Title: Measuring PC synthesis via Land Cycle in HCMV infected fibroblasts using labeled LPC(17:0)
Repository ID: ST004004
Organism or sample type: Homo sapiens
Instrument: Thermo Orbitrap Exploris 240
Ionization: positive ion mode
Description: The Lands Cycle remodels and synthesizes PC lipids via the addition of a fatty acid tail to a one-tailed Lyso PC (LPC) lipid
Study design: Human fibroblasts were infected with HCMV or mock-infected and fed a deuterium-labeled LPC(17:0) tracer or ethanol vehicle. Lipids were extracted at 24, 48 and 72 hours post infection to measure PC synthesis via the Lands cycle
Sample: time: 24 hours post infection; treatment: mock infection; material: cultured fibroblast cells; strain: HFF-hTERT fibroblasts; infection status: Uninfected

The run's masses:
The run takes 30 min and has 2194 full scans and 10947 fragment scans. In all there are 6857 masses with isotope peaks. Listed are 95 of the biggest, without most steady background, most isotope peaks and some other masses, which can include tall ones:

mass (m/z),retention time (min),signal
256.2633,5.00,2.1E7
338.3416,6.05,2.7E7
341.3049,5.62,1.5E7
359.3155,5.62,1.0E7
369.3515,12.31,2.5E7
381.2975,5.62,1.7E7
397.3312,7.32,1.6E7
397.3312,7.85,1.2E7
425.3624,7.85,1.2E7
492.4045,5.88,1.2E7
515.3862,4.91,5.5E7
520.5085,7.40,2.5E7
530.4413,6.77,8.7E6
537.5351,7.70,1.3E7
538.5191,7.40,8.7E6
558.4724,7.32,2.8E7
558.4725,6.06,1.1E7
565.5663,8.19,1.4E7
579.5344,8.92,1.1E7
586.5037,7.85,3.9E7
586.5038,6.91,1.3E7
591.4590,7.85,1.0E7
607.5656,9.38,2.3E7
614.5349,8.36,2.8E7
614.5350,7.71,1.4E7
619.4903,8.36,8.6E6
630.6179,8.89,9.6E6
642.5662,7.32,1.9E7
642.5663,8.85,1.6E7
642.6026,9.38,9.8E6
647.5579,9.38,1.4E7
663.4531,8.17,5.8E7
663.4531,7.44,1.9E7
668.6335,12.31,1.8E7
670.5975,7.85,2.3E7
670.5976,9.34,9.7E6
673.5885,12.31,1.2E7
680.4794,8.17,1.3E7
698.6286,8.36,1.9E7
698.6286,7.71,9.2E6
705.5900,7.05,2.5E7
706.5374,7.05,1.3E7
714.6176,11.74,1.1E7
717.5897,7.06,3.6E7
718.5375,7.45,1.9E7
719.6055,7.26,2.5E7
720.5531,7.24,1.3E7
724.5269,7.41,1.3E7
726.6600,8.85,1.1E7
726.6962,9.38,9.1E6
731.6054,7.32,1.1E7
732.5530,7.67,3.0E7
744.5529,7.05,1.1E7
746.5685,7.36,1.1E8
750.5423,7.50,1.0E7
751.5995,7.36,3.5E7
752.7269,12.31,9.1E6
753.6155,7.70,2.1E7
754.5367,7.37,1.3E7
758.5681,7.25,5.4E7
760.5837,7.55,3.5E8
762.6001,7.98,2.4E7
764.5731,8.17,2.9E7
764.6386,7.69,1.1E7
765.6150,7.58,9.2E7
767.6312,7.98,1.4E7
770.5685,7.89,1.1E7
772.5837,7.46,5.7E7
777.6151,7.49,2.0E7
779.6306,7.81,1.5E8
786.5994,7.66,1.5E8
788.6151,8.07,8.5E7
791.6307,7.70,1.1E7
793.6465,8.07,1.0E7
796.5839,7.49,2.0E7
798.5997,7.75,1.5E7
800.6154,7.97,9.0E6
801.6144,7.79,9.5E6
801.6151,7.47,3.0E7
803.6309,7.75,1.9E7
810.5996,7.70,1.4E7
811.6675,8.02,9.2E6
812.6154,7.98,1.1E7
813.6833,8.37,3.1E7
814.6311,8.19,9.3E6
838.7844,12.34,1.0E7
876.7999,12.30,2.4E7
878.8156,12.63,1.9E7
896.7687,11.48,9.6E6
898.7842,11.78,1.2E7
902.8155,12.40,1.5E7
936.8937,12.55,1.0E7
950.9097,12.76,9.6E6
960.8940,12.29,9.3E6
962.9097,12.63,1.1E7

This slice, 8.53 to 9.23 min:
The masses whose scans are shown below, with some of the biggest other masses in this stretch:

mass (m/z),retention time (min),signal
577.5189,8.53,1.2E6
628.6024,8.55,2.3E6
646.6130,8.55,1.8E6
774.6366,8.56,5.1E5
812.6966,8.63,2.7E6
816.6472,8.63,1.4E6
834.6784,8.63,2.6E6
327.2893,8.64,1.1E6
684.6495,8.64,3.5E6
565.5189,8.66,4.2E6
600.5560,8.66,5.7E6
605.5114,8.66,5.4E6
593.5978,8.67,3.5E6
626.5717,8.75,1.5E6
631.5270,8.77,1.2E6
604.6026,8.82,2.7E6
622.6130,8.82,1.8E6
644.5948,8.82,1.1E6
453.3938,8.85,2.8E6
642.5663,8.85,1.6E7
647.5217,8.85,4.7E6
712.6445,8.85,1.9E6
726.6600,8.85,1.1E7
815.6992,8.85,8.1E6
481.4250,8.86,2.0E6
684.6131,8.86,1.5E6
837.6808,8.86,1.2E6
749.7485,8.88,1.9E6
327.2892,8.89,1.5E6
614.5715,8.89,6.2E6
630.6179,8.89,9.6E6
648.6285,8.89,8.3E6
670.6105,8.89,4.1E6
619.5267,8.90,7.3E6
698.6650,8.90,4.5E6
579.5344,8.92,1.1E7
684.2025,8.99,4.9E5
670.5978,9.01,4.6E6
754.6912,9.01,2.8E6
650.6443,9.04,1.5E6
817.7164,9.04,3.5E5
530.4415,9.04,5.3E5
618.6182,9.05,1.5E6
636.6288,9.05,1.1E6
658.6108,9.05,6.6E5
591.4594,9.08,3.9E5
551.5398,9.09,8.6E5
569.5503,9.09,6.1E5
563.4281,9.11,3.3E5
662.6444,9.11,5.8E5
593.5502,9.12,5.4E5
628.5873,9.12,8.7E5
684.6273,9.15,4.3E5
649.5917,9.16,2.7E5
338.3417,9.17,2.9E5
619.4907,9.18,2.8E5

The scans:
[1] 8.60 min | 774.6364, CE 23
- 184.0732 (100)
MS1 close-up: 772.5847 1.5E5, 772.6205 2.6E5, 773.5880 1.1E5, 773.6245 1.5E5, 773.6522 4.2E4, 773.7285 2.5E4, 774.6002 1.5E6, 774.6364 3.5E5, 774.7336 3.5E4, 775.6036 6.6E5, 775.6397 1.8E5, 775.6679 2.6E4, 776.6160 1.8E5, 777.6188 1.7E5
Probably PC O-36:1, C44H88NO7P, as [M+H]+. The spectrum may be mixed.
Peaks:
184.0732 C5H15NO4P+

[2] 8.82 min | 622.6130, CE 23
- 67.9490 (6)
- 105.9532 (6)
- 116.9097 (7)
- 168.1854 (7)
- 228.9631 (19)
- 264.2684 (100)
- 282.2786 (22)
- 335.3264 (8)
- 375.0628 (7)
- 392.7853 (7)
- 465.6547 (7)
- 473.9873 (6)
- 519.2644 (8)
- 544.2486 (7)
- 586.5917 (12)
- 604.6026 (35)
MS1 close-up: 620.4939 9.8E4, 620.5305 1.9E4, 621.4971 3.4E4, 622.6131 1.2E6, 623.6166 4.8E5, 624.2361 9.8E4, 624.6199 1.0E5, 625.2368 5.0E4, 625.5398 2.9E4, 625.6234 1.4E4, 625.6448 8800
Level 3: Cer 18:1;O2/22:0 | C40H79NO3 | [M+H]+.
Peaks:
604.6026 C40H78NO2+
586.5917 C40H76NO+
282.2786 C18H36NO+
264.2684 C18H34N+

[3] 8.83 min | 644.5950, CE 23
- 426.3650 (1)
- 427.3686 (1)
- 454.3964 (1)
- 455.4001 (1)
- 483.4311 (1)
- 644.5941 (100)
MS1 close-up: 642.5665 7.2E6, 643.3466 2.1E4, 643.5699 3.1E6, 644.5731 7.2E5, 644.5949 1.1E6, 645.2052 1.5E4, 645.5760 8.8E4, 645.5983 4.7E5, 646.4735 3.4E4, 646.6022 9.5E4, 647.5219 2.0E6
Comes out with scan 2, and together they fit one molecule, C40H79NO3, as [M+H]+ there and [M+Na]+ here. The ion is then C40H79NNaO3+.

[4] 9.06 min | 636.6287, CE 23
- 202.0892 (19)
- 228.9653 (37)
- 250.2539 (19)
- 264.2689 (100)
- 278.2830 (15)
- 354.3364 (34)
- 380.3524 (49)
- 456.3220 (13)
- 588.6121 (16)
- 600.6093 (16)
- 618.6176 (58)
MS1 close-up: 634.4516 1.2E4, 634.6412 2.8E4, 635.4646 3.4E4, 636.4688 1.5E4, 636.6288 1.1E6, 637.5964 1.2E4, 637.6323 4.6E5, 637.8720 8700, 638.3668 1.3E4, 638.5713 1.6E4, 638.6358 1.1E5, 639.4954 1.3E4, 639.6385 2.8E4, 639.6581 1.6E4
A weak lead: Cer 41:1;O2, C41H81NO3, [M+H]+. This scan alone may not settle the call.
Peaks:
618.6176 C41H80NO2+
600.6093 C41H78NO+
380.3524 C24H46NO2+
354.3364 C22H44NO2+
264.2689 C18H34N+

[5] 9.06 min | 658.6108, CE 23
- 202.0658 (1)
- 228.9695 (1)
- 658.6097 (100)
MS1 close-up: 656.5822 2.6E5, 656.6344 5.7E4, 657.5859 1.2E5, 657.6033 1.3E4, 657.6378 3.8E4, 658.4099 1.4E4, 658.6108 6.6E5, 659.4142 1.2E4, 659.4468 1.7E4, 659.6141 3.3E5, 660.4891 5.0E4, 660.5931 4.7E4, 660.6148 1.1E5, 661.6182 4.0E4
Appears at about the same time as scan 4, and the two masses fit one molecule, C41H81NO3, as [M+H]+ there and [M+Na]+ here. The ion is then C41H81NNaO3+.

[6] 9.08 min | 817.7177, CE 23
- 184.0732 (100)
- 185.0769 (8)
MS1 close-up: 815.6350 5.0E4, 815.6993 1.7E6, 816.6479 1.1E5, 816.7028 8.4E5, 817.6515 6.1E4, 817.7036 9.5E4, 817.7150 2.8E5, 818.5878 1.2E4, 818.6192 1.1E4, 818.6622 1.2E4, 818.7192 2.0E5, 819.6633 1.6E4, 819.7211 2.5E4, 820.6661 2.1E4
Ion C47H98N2O6P+, likely [M+H]+ of C47H97N2O6P; structure open. Likely class: Sphingolipids.
Peaks:
184.0732 C5H15NO4P+

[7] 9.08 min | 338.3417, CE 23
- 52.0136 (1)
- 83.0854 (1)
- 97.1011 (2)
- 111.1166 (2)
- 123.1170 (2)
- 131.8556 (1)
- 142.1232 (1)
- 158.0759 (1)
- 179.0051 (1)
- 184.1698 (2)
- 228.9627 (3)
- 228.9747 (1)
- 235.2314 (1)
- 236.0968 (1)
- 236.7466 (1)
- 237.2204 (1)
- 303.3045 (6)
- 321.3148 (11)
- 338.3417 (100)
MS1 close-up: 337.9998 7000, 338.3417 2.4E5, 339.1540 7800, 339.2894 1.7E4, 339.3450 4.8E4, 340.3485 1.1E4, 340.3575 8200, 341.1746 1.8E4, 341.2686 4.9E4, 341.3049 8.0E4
A weak lead: FA 22:1 amide, C22H43NO, [M+H]+.
Peaks:
338.3417 precursor
321.3148 C22H41O+
303.3045 C22H39+
237.2204 C16H29O+
184.1698 C11H22NO+
142.1232 C8H16NO+
123.1170 C9H15+
111.1166 C8H15+
97.1011 C7H13+
83.0854 C6H11+

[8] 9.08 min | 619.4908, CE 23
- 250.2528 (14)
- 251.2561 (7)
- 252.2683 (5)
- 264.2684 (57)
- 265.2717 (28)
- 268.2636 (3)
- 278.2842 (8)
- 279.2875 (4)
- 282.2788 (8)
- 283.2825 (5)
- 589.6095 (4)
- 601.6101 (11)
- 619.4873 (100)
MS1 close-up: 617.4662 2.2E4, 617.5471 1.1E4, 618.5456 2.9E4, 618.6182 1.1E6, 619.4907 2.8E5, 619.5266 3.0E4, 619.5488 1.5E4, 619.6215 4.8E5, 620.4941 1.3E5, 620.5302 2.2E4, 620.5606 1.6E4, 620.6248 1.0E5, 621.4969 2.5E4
Ion formula probably C36H68NaO6+. This ion alone may not settle the call. The spectrum may be mixed.

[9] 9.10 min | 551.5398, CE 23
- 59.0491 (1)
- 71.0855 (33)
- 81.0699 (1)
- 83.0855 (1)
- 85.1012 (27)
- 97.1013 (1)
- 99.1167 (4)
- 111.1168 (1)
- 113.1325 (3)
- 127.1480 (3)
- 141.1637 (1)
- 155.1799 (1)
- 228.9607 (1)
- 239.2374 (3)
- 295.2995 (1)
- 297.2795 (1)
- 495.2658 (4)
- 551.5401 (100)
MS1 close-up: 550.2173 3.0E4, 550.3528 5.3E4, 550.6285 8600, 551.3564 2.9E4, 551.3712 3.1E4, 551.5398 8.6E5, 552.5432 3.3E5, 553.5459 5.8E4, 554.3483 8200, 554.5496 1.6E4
Ion formula probably C36H71O3+. This ion alone may not settle the call.
Peaks:
551.5401 precursor
295.2995 C20H39O+
239.2374 C16H31O+
127.1480 C9H19+
113.1325 C8H17+
99.1167 C7H15+
85.1012 C6H13+
71.0855 C5H11+

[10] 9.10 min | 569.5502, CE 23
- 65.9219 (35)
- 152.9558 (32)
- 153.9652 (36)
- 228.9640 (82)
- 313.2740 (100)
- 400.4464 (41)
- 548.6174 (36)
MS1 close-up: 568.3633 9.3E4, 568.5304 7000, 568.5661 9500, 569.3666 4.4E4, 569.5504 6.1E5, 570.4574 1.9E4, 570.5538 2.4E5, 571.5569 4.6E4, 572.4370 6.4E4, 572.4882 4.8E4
Ion formula probably C36H73O4+. Some main peaks are unassigned, so the spectrum may be mixed.

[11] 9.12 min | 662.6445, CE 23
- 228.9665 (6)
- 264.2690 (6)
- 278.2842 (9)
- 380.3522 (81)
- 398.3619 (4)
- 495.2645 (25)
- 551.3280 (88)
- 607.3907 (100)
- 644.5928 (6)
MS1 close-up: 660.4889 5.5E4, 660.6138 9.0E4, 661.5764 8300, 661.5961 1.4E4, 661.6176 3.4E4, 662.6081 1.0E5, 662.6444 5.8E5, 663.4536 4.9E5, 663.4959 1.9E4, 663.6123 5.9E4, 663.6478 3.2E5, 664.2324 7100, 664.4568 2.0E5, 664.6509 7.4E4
Ion formula probably C43H84NO3+. Some main peaks are unassigned, so the spectrum may be mixed.

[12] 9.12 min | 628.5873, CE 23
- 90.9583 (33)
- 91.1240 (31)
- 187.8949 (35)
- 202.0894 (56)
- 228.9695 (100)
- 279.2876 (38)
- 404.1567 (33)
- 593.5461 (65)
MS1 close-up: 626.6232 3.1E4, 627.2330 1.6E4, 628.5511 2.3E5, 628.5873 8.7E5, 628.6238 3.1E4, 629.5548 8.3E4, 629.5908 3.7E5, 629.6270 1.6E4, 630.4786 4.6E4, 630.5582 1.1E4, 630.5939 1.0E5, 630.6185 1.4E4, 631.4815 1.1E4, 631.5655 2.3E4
Composition C38H78NO5+; not identified further. This scan alone may not settle the call. Some main peaks are unassigned, so the spectrum may be mixed.

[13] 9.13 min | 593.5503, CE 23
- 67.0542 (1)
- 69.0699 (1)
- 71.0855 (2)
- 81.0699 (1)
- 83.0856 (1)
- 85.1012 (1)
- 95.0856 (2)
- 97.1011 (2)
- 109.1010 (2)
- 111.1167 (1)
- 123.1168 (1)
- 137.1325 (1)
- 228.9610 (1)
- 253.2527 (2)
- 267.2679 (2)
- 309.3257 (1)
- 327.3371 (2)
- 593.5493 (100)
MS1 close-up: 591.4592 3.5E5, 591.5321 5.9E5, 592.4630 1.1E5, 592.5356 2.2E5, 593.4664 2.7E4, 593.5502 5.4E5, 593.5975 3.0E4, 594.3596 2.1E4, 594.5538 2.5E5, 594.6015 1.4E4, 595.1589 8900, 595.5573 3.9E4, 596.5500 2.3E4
Ion formula probably C38H73O4+.
Peaks:
593.5493 precursor
267.2679 C18H35O+
253.2527 C17H33O+
137.1325 C10H17+
123.1168 C9H15+
111.1167 C8H15+
109.1010 C8H13+
97.1011 C7H13+
95.0856 C7H11+
85.1012 C6H13+
83.0856 C6H11+
81.0699 C6H9+
71.0855 C5H11+
69.0699 C5H9+
67.0542 C5H7+

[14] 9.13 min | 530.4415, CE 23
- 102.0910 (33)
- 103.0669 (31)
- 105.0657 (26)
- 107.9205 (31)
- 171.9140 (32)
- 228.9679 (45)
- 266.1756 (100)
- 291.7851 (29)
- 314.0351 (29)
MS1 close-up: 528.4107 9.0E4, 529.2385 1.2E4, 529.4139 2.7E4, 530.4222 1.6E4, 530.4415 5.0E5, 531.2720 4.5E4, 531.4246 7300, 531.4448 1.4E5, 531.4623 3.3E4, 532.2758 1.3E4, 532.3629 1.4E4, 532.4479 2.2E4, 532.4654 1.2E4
Ion formula probably C30H60NO6+. This scan alone may not settle the call. Some main peaks are unassigned, so the spectrum may be mixed.

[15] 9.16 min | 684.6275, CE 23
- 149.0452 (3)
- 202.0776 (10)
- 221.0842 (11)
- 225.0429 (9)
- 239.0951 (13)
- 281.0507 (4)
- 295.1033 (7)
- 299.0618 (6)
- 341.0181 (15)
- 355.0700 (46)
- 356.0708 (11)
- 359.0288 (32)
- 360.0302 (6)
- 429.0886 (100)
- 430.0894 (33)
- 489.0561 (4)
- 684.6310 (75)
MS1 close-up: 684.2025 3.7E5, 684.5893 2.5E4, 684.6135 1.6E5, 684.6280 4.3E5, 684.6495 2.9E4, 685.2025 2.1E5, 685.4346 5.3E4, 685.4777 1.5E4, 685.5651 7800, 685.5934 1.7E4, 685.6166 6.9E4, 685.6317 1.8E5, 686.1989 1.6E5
Reads as siloxane background ion. The spectrum may be mixed.

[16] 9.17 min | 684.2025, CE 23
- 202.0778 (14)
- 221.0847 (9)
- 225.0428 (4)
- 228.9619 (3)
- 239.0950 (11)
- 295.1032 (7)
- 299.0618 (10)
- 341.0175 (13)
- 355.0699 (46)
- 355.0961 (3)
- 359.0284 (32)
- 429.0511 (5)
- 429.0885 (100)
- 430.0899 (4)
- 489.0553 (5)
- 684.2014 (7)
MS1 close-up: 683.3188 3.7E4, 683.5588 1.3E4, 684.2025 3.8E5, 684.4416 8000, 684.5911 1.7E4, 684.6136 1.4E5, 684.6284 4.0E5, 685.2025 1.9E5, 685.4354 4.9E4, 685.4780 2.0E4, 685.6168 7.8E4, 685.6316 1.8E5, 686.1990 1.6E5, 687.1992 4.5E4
Reads as siloxane background ion. The spectrum may be mixed.

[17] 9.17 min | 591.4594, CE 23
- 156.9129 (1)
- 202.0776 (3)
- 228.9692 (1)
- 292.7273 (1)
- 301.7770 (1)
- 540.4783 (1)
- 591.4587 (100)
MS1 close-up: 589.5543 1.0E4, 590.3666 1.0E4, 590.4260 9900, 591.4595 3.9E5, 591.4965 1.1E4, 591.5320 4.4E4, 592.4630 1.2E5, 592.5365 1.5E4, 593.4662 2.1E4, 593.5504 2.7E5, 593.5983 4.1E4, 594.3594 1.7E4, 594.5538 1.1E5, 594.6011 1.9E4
Ion formula probably C34H64NaO6+. This scan alone may not settle the call.

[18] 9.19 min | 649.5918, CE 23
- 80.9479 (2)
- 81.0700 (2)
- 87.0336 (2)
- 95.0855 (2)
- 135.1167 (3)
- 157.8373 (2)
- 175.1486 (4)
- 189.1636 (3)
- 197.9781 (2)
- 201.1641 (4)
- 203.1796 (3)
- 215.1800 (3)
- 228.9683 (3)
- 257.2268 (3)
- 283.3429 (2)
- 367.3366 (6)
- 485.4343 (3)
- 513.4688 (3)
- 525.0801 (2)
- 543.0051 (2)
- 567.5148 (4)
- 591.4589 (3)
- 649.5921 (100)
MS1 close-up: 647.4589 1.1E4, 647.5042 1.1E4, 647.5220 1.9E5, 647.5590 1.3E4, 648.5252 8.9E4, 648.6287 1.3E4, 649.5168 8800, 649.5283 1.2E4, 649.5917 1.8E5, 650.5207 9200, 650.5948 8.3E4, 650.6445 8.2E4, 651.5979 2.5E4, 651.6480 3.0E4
Tentatively SE 27:2/18:1, CCCCCCCCC=CCCCCCCCC(=O)OC1CCC2(C)C(=CCC3C2CCC2(C)C(C(C)CCC=C(C)C)CCC32)C1 or a related isomer (C45H76O2, [M+H]+).
Peaks:
649.5921 precursor
567.5148 C39H67O2+
485.4343 C33H57O2+
367.3366 C27H43+
257.2268 C19H29+
215.1800 C16H23+
203.1796 C15H23+
201.1641 C15H21+
189.1636 C14H21+
175.1486 C13H19+
135.1167 C10H15+
95.0855 C7H11+
81.0700 C6H9+
Chance of each structure for C45H76O2 [M+H]+:
SE 27:2/18:1, CCCCCCCCC=CCCCCCCCC(=O)OC1CCC2(C)C(=CCC3C2CCC2(C)C(C(C)CCC=C(C)C)CCC32)C1: 0.18
CCCCCCCCC=CCCCCCCCC(=O)OC1CCC2(C)C(=CC=C3C2CCC2(C)C3CCC2C(C)CCCC(C)C)C1: 0.07
CCCCCC=CCC=CCCCCCCCC(=O)OC1CCC2(C)C(CC=C3C2CCC2(C)C3CCC2C(C)CCCC(C)C)C1: 0.06
CCCCCCCCC=CCCCCCCCC(=O)OC1CCC2(C)C(=CCC3C2CCC2(C)C(C(C)C=CCC(C)C)CCC32)C1: 0.05
not listed: 0.64

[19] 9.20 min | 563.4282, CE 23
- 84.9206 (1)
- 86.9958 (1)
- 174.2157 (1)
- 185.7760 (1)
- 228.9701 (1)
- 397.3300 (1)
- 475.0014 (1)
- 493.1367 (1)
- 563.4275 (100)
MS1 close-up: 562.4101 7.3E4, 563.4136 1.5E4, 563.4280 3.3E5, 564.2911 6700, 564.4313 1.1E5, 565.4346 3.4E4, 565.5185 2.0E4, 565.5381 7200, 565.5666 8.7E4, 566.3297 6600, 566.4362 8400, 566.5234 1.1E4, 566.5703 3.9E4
Ion formula probably C32H60NaO6+. This scan alone may not settle the call.

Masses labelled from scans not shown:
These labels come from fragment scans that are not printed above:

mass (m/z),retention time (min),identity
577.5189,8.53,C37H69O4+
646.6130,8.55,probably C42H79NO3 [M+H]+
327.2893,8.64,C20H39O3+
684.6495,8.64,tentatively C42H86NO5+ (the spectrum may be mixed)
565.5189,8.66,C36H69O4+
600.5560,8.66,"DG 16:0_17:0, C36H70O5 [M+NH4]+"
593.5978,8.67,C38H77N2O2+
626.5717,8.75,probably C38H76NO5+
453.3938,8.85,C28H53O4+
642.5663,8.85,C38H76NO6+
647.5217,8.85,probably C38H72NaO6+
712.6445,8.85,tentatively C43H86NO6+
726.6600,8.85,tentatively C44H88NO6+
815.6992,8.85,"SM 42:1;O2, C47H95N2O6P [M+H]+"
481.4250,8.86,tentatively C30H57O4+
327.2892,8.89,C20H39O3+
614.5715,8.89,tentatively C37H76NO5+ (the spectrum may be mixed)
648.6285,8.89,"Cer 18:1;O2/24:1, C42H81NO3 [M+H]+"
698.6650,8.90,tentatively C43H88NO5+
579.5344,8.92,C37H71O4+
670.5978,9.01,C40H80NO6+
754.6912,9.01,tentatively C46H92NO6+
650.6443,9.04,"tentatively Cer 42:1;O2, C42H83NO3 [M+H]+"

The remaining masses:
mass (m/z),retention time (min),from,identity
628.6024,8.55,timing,probably [M+H-H2O]+ of the molecule that gives 646.6130 (C42H79NO3)
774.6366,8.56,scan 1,"likely PC O-36:1, C44H88NO7P [M+H]+ (the spectrum may be mixed)"
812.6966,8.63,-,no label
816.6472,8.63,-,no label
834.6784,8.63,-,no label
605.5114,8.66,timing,probably [M+Na]+ of the molecule that gives 600.5560 (DG 16:0_17:0)
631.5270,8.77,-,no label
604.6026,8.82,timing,probably [M+H-H2O]+ of the molecule that gives 622.6130 (Cer 18:1;O2/22:0)
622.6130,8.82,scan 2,"Cer 18:1;O2/22:0, C40H79NO3 [M+H]+"
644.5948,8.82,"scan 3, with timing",probably [M+Na]+ of the molecule that gives 622.6130 (Cer 18:1;O2/22:0)
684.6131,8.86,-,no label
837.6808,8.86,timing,probably [M+Na]+ of the molecule that gives 815.6992 (SM 42:1;O2)
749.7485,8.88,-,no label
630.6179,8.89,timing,probably [M+H-H2O]+ of the molecule that gives 648.6285 (Cer 18:1;O2/24:1)
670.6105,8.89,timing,probably [M+Na]+ of the molecule that gives 648.6285 (Cer 18:1;O2/24:1)
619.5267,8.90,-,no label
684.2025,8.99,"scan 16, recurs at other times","probably a siloxane background ion (perhaps background, or a peak's tail)"
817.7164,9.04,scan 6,probably C47H97N2O6P [M+H]+
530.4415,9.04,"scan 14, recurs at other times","tentatively C30H60NO6+ (the spectrum may be mixed) (perhaps background, or a peak's tail)"
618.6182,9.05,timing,probably [M+H-H2O]+ of the molecule that gives 636.6288 (tentatively Cer 41:1;O2)
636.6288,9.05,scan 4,"tentatively Cer 41:1;O2, C41H81NO3 [M+H]+"
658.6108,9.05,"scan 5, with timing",probably [M+Na]+ of the molecule that gives 636.6288 (tentatively Cer 41:1;O2)
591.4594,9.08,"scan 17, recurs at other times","tentatively C34H64NaO6+ (perhaps background, or a peak's tail)"
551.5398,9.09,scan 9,tentatively C36H71O3+
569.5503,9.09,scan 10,tentatively C36H73O4+ (the spectrum may be mixed)
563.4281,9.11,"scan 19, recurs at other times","tentatively C32H60NaO6+ (perhaps background, or a peak's tail)"
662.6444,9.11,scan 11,tentatively C43H84NO3+ (the spectrum may be mixed)
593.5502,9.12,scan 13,tentatively C38H73O4+
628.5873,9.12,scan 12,probably C38H78NO5+ (the spectrum may be mixed)
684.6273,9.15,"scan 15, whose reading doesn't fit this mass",no label
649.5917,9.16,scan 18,"tentatively SE 27:2/18:1 or an isomer, C45H76O2 [M+H]+"
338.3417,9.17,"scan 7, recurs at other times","tentatively FA 22:1 amide, C22H43NO [M+H]+, usually a lab contaminant (perhaps background, or a peak's tail)"
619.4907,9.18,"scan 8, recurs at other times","tentatively C36H68NaO6+ (the spectrum may be mixed) (perhaps background, or a peak's tail)"

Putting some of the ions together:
- At 8.55 min, 2 masses probably come from one molecule, C42H79NO3: 646.6130 [M+H]+ and 628.6024 [M+H-H2O]+.
- At 8.66 min, 2 masses probably come from one molecule, DG 16:0_17:0 (C36H70O5): 600.5560 [M+NH4]+ and 605.5114 [M+Na]+.
- At 8.82 min, 3 masses probably come from one molecule, Cer 18:1;O2/22:0 (C40H79NO3): 622.6130 [M+H]+, 644.5948 [M+Na]+ and 604.6026 [M+H-H2O]+.
- At 8.85 min, 2 masses probably come from one molecule, SM 42:1;O2 (C47H95N2O6P): 815.6992 [M+H]+ and 837.6808 [M+Na]+.
- At 8.89 min, 3 masses probably come from one molecule, Cer 18:1;O2/24:1 (C42H81NO3): 648.6285 [M+H]+, 670.6105 [M+Na]+ and 630.6179 [M+H-H2O]+.
- At 9.05 min, 3 masses probably come from one molecule, tentatively Cer 41:1;O2 (C41H81NO3): 636.6288 [M+H]+, 658.6108 [M+Na]+ and 618.6182 [M+H-H2O]+.